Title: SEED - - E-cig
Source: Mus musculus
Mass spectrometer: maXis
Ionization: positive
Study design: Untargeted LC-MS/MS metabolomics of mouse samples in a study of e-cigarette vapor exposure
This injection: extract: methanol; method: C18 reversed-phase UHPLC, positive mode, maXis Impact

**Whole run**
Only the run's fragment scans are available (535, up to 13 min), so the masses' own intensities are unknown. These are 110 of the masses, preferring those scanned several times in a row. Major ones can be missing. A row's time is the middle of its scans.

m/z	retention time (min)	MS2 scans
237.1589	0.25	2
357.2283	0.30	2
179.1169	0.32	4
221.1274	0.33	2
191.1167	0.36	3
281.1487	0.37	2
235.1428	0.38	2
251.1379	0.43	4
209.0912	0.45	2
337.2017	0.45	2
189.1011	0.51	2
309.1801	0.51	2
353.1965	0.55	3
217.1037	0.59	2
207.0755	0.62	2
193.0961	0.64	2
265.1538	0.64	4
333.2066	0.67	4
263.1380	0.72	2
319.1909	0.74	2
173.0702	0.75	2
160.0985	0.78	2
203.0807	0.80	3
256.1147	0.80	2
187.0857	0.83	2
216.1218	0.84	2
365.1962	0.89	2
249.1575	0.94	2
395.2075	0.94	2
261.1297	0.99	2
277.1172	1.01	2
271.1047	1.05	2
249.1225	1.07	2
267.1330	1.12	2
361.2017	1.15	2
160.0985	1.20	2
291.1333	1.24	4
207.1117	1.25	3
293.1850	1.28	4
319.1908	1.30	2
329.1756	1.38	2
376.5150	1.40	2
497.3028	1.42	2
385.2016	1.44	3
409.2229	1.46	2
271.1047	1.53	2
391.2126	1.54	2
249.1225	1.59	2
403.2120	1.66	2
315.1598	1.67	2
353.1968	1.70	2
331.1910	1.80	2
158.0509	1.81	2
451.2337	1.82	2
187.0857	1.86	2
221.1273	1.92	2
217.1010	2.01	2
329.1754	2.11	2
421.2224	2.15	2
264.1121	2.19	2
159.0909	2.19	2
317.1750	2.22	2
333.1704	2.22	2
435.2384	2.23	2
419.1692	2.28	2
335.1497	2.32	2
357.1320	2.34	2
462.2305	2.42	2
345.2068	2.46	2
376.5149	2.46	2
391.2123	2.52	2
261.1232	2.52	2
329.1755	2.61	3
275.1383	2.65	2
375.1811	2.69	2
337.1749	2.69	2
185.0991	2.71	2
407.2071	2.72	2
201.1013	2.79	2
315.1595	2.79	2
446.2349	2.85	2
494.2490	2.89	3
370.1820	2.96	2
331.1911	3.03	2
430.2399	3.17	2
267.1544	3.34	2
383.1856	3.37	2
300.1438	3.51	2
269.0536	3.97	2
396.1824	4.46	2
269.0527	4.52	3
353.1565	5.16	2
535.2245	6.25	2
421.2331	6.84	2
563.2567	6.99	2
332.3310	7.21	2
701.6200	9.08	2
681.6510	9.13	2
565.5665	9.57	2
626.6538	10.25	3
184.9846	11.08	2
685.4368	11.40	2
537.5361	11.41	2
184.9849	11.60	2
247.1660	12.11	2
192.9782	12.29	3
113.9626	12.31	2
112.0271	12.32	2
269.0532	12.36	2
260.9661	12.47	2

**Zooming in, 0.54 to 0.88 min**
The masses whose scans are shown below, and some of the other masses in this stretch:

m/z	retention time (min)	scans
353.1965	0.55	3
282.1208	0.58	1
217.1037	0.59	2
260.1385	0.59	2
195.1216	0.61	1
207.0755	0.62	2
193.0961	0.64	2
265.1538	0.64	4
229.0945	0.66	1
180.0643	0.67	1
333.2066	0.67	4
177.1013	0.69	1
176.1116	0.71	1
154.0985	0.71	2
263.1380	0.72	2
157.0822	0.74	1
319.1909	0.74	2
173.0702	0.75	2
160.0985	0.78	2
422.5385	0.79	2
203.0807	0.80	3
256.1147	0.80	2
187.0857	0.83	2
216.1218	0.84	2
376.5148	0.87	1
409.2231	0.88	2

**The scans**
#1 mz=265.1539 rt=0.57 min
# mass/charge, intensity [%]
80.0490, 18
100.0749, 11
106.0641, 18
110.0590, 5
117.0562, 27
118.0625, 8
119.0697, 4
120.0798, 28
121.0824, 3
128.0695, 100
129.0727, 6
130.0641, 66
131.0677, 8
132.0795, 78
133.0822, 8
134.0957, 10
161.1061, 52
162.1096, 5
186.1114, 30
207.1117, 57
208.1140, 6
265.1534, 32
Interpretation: Ranked ion formulas (unconfirmed): C14H21N2O3+ 0.64. Assuming C14H21N2O3+: assigned product ions: 207.1117 C11H15N2O2+, 186.1114 C9H16NO3+, 134.0957 C9H12N+, 128.0695 C6H10NO2+, 120.0798 C8H10N+, 110.0590 C6H8NO+, 106.0641 C7H8N+, 100.0749 C5H10NO+, 80.0490 C5H6N+.

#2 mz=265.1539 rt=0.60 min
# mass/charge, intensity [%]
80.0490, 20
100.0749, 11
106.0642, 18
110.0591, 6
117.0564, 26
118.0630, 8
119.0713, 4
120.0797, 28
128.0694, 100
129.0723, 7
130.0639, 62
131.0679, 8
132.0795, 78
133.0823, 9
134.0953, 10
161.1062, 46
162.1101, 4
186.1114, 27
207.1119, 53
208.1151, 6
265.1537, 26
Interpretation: Ranked ion formulas (unconfirmed): C14H21N2O3+ 0.64. Assuming C14H21N2O3+: fragment formulas: 207.1119 C11H15N2O2+, 186.1114 C9H16NO3+, 134.0953 C9H12N+, 128.0694 C6H10NO2+, 120.0797 C8H10N+, 110.0591 C6H8NO+, 106.0642 C7H8N+, 100.0749 C5H10NO+, 80.0490 C5H6N+.

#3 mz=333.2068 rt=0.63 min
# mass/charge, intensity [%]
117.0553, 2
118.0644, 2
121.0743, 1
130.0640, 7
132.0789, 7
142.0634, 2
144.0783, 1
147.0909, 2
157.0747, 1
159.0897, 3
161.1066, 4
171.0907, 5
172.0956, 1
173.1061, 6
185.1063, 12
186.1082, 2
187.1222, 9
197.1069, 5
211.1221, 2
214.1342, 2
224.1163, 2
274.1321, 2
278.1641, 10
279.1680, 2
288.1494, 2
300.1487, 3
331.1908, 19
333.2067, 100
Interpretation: Likely calcium adduct ion: CaC17H31N3O+. Estimated probability 0.55.

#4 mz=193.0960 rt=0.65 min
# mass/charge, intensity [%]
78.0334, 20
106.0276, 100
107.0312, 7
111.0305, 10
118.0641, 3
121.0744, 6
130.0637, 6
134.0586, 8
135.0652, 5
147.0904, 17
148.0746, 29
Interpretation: C10H13N2O2+; most likely C10H12N2O2 as [M+H]+. No structure assigned. Estimated probability 0.99.
Ranked candidates for C10H12N2O2 [M+H]+:
  0.48 3-(4-Formylaminobutyryl)pyridine, O=CNCCCC(=O)c1cccnc1
  0.52 not listed
Annotated peaks:
  148.0746 C9H10NO+ loss of CH3NO
  147.0904 C9H11N2+ loss of CH2O2
  134.0586 C8H8NO+ loss of C2H5NO
  121.0744 C7H9N2+ loss of C3H4O2
  106.0276 C6H4NO+ loss of C4H9NO
  78.0334 C5H4N+ loss of C5H9NO2

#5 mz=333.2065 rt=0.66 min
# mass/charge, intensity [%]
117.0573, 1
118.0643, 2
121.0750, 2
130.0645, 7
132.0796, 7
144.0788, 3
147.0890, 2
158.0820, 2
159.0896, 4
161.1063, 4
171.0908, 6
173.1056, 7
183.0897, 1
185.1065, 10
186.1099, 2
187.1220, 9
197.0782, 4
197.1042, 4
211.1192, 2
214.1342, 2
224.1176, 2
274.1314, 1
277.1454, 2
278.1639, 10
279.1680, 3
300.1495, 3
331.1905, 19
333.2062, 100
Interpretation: Likely calcium adduct ion: CaC17H31N3O+. Estimated probability 0.55.

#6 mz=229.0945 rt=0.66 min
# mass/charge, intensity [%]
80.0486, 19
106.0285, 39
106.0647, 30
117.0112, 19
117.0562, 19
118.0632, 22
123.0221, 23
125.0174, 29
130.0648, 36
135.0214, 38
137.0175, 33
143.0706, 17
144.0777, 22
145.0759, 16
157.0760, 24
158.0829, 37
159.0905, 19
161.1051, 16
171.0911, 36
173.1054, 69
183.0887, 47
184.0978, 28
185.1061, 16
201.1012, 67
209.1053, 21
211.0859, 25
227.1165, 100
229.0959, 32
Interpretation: Ion formula probably C13H13N2O2+. The call may need more than this one scan. Estimated probability 0.57.
Annotated peaks:
  229.0959 precursor
  211.0859 C13H11N2O+ loss of H2O
  201.1012 C12H13N2O+ loss of CO
  185.1061 C12H13N2+ loss of CO2
  184.0978 C12H12N2+•
  158.0829 C10H10N2+•
  118.0632 C8H8N+ loss of C5H5NO2
  117.0562 C8H7N+•
  106.0647 C7H8N+ loss of C6H5NO2
  106.0285 C6H4NO+ loss of C7H9NO
  80.0486 C5H6N+ loss of C8H7NO2

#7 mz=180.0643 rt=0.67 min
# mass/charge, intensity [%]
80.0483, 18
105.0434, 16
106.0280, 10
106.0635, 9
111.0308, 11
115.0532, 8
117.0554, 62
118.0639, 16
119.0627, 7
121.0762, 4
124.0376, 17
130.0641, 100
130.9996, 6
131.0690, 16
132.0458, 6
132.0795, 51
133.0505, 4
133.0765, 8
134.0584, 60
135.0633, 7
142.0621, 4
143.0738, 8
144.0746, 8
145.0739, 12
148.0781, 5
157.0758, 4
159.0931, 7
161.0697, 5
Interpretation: C9H10NO3+; most likely C9H9NO3 as [M+H]+. No structure assigned.

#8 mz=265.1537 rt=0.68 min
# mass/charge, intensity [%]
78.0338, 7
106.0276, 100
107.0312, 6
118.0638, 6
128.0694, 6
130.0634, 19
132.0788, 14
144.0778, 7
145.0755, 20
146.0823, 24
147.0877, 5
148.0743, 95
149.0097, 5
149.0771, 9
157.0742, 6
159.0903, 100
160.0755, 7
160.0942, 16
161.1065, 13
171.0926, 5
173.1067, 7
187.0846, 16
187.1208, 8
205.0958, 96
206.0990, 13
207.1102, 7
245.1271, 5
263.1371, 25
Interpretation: Fragments with one fitting formula: 145.0755 C9H9N2+, 128.0694 C6H10NO2+, 118.0638 C8H8N+, 78.0338 C5H4N+. Ranked ion formulas (unconfirmed): C14H21N2O3+ 0.17.

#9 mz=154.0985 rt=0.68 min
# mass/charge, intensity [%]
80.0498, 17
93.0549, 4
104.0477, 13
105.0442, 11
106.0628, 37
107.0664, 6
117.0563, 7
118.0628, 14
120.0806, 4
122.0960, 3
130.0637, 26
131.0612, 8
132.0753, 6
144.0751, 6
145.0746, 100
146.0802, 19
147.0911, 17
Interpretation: No annotation.

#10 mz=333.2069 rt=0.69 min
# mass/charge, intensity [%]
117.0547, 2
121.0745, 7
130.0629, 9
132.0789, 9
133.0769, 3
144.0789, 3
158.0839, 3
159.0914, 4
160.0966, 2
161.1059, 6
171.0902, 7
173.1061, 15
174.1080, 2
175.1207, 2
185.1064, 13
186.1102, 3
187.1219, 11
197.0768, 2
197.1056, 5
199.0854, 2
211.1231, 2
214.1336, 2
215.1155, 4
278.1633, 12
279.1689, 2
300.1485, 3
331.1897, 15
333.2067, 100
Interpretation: Likely calcium adduct ion: CaC17H31N3O+. Estimated probability 0.51.

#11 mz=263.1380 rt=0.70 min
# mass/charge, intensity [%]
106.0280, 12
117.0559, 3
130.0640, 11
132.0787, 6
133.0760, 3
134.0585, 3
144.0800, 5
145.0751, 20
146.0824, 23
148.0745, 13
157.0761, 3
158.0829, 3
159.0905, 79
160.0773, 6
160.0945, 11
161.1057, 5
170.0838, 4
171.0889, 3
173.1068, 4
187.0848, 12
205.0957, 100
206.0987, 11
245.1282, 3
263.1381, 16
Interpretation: Ranked ion formulas (unconfirmed): C14H19N2O3+ 0.81. Assuming C14H19N2O3+: fragment formulas: 205.0957 C11H13N2O2+, 187.0848 C11H11N2O+, 148.0745 C9H10NO+, 145.0751 C9H9N2+, 106.0280 C6H4NO+.

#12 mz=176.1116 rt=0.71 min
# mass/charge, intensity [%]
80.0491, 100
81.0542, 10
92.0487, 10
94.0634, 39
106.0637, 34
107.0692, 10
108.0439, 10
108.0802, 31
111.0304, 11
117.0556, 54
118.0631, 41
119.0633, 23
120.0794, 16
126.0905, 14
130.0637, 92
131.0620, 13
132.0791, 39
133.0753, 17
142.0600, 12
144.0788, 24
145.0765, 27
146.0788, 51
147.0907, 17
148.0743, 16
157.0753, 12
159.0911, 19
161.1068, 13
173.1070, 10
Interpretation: Not annotated.

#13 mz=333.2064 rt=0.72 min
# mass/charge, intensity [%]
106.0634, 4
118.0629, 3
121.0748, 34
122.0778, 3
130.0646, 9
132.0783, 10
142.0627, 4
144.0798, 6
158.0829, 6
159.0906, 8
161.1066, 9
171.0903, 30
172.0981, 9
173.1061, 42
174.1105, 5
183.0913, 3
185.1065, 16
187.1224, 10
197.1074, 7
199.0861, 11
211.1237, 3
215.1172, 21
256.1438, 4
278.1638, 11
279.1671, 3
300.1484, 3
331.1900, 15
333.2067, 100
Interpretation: Likely calcium adduct ion: CaC17H31N3O+. Estimated probability 0.51.

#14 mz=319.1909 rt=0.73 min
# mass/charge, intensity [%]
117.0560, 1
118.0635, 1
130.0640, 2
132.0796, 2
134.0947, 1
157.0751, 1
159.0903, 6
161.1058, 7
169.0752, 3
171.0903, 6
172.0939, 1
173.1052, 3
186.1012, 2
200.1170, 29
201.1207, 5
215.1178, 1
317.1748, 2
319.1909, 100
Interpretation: Fragments with one fitting formula: 169.0752 C11H9N2+.

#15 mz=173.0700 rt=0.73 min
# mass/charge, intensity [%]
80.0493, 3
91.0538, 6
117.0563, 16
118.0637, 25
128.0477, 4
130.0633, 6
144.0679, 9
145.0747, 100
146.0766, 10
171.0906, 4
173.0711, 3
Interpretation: C10H9N2O+; most likely C10H8N2O as [M+H]+. No structure assigned. Estimated probability 0.96.
Annotated peaks:
  173.0711 precursor
  145.0747 C9H9N2+ loss of CO
  118.0637 C8H8N+ loss of C2HNO
  117.0563 C8H7N+•
  91.0538 C7H7+ loss of C3H2N2O

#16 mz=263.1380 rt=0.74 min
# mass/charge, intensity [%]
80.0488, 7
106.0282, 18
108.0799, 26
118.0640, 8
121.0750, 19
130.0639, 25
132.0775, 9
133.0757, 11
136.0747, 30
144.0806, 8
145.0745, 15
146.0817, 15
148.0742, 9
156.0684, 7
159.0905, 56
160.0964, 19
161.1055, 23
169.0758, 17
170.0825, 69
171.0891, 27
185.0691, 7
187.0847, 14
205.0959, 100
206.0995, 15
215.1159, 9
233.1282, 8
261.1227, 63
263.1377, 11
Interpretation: Fragments with one fitting formula: 145.0745 C9H9N2+, 136.0747 C8H10NO+, 133.0757 C8H9N2+, 121.0750 C7H9N2+, 118.0640 C8H8N+, 108.0799 C7H10N+, 80.0488 C5H6N+. Possible markers: 136.0747 (tyrosine immonium).

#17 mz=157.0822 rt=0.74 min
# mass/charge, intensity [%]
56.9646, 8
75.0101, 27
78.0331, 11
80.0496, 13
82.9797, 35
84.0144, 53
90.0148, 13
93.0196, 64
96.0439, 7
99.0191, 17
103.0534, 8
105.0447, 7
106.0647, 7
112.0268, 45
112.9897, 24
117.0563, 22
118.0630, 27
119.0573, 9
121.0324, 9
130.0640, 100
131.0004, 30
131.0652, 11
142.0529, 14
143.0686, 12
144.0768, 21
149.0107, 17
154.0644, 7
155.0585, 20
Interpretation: Fragments with one fitting formula: 96.0439 C5H6NO+.

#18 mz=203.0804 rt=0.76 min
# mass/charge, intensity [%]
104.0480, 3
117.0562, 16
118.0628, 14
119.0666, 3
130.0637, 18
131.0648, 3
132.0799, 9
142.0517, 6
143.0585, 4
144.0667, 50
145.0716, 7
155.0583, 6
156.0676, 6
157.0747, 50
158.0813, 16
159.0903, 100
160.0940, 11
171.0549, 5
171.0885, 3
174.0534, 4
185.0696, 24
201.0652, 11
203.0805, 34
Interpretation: C11H11N2O2+; most likely C11H10N2O2 as [M+H]+. No structure assigned. A better scan would help confirm this. Estimated probability 0.83.
Ranked candidates for C11H10N2O2 [M+H]+:
  0.07 Vasicinone, O=c1c2ccccc2nc2n1CCC2O
  0.04 2-amino-3-(1H-indol-3-yl)prop-2-enoic acid, NC(=Cc1c[nH]c2ccccc12)C(=O)O
  0.89 not listed
Annotated peaks:
  203.0805 precursor
  185.0696 C11H9N2O+ loss of H2O
  171.0549 C10H7N2O+ loss of CH4O
  157.0747 C10H9N2+ loss of CH2O2
  155.0583 C10H7N2+ loss of CH4O2
  143.0585 C9H7N2+ loss of C2H4O2
  117.0562 C8H7N+•

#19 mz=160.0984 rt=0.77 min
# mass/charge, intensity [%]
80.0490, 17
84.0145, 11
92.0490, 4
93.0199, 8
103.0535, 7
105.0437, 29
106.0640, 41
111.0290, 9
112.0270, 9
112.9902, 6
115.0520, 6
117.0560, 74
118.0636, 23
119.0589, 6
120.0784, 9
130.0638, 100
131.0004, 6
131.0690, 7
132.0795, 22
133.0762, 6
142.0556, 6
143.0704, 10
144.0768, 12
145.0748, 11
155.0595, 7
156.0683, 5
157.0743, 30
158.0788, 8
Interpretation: Fragments with one fitting formula: 145.0748 C9H9N2+, 119.0589 C7H7N2+, 118.0636 C8H8N+, 106.0640 C7H8N+, 105.0437 C6H5N2+, 103.0535 C8H7+.

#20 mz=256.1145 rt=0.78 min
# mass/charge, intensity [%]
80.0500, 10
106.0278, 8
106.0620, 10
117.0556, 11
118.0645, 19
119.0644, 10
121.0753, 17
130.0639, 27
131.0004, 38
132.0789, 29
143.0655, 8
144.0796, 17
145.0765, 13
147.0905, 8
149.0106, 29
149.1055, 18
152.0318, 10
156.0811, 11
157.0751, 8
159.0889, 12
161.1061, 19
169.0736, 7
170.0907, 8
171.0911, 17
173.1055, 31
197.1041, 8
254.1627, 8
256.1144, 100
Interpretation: Fragments with one fitting formula: 157.0751 C10H9N2+, 149.1055 C9H13N2+, 147.0905 C9H11N2+, 121.0753 C7H9N2+, 118.0645 C8H8N+.

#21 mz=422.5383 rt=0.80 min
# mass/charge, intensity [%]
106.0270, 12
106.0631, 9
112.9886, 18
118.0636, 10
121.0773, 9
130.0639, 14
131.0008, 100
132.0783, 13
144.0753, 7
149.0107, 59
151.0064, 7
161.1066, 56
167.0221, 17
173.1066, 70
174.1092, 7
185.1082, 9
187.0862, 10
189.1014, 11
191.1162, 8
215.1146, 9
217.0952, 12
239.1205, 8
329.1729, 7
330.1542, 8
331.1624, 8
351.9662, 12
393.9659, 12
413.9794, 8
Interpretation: Fragments with one fitting formula: 118.0636 C8H8N+.

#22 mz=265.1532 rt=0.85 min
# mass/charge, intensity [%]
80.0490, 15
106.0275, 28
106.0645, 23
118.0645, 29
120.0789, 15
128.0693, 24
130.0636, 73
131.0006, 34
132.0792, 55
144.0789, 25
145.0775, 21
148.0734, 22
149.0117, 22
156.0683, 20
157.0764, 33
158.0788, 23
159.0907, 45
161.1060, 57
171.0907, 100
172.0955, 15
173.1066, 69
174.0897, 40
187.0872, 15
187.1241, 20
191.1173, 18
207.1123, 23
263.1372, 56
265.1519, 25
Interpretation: Ion formula probably C14H21N2O3+. Estimated probability 0.66.
Ranked candidates:
  0.10 N-Ethoxycarbonyl-2-ethoxy-1,2-dihydroquinoline, CCOC(=O)N1c2ccccc2C=CC1OCC as [M+NH4]+
  0.04 methyl 2-[2-(4-hydroxypiperidin-1-yl)anilino]acetate, COC(=O)CNc1ccccc1N1CCC(O)CC1 as [M+H]+
  0.86 not listed
Annotated peaks:
  265.1519 precursor
  191.1173 C11H15N2O+ loss of C3H6O2
  174.0897 C11H12NO+ loss of C3H9NO2
  128.0693 C6H10NO2+ loss of C8H11NO
  120.0789 C8H10N+ loss of C6H11NO3
  118.0645 C8H8N+ loss of C6H13NO3
  106.0645 C7H8N+ loss of C7H13NO3
  106.0275 C6H4NO+ loss of C8H17NO2
  80.0490 C5H6N+ loss of C9H15NO3

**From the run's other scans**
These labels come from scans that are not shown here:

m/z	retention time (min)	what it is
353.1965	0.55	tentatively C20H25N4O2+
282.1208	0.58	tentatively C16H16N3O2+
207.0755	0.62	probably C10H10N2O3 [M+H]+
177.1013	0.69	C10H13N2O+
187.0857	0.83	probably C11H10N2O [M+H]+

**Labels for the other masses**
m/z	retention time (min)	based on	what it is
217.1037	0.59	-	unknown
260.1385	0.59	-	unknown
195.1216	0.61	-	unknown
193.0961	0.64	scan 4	probably C10H12N2O2 [M+H]+
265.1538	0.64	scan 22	tentatively C14H21N2O3+
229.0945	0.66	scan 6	tentatively C13H13N2O2+
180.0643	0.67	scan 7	probably C9H9NO3 [M+H]+
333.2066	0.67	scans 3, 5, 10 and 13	probably a calcium adduct ion
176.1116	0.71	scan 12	unknown
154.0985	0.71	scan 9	unknown
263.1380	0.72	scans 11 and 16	unknown
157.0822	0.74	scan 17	unknown
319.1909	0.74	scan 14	unknown
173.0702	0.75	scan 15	probably C10H8N2O [M+H]+
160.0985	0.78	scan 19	unknown
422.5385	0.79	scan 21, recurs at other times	unknown (perhaps background, or a peak's tail)
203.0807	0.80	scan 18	probably C11H10N2O2 [M+H]+
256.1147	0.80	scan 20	unknown
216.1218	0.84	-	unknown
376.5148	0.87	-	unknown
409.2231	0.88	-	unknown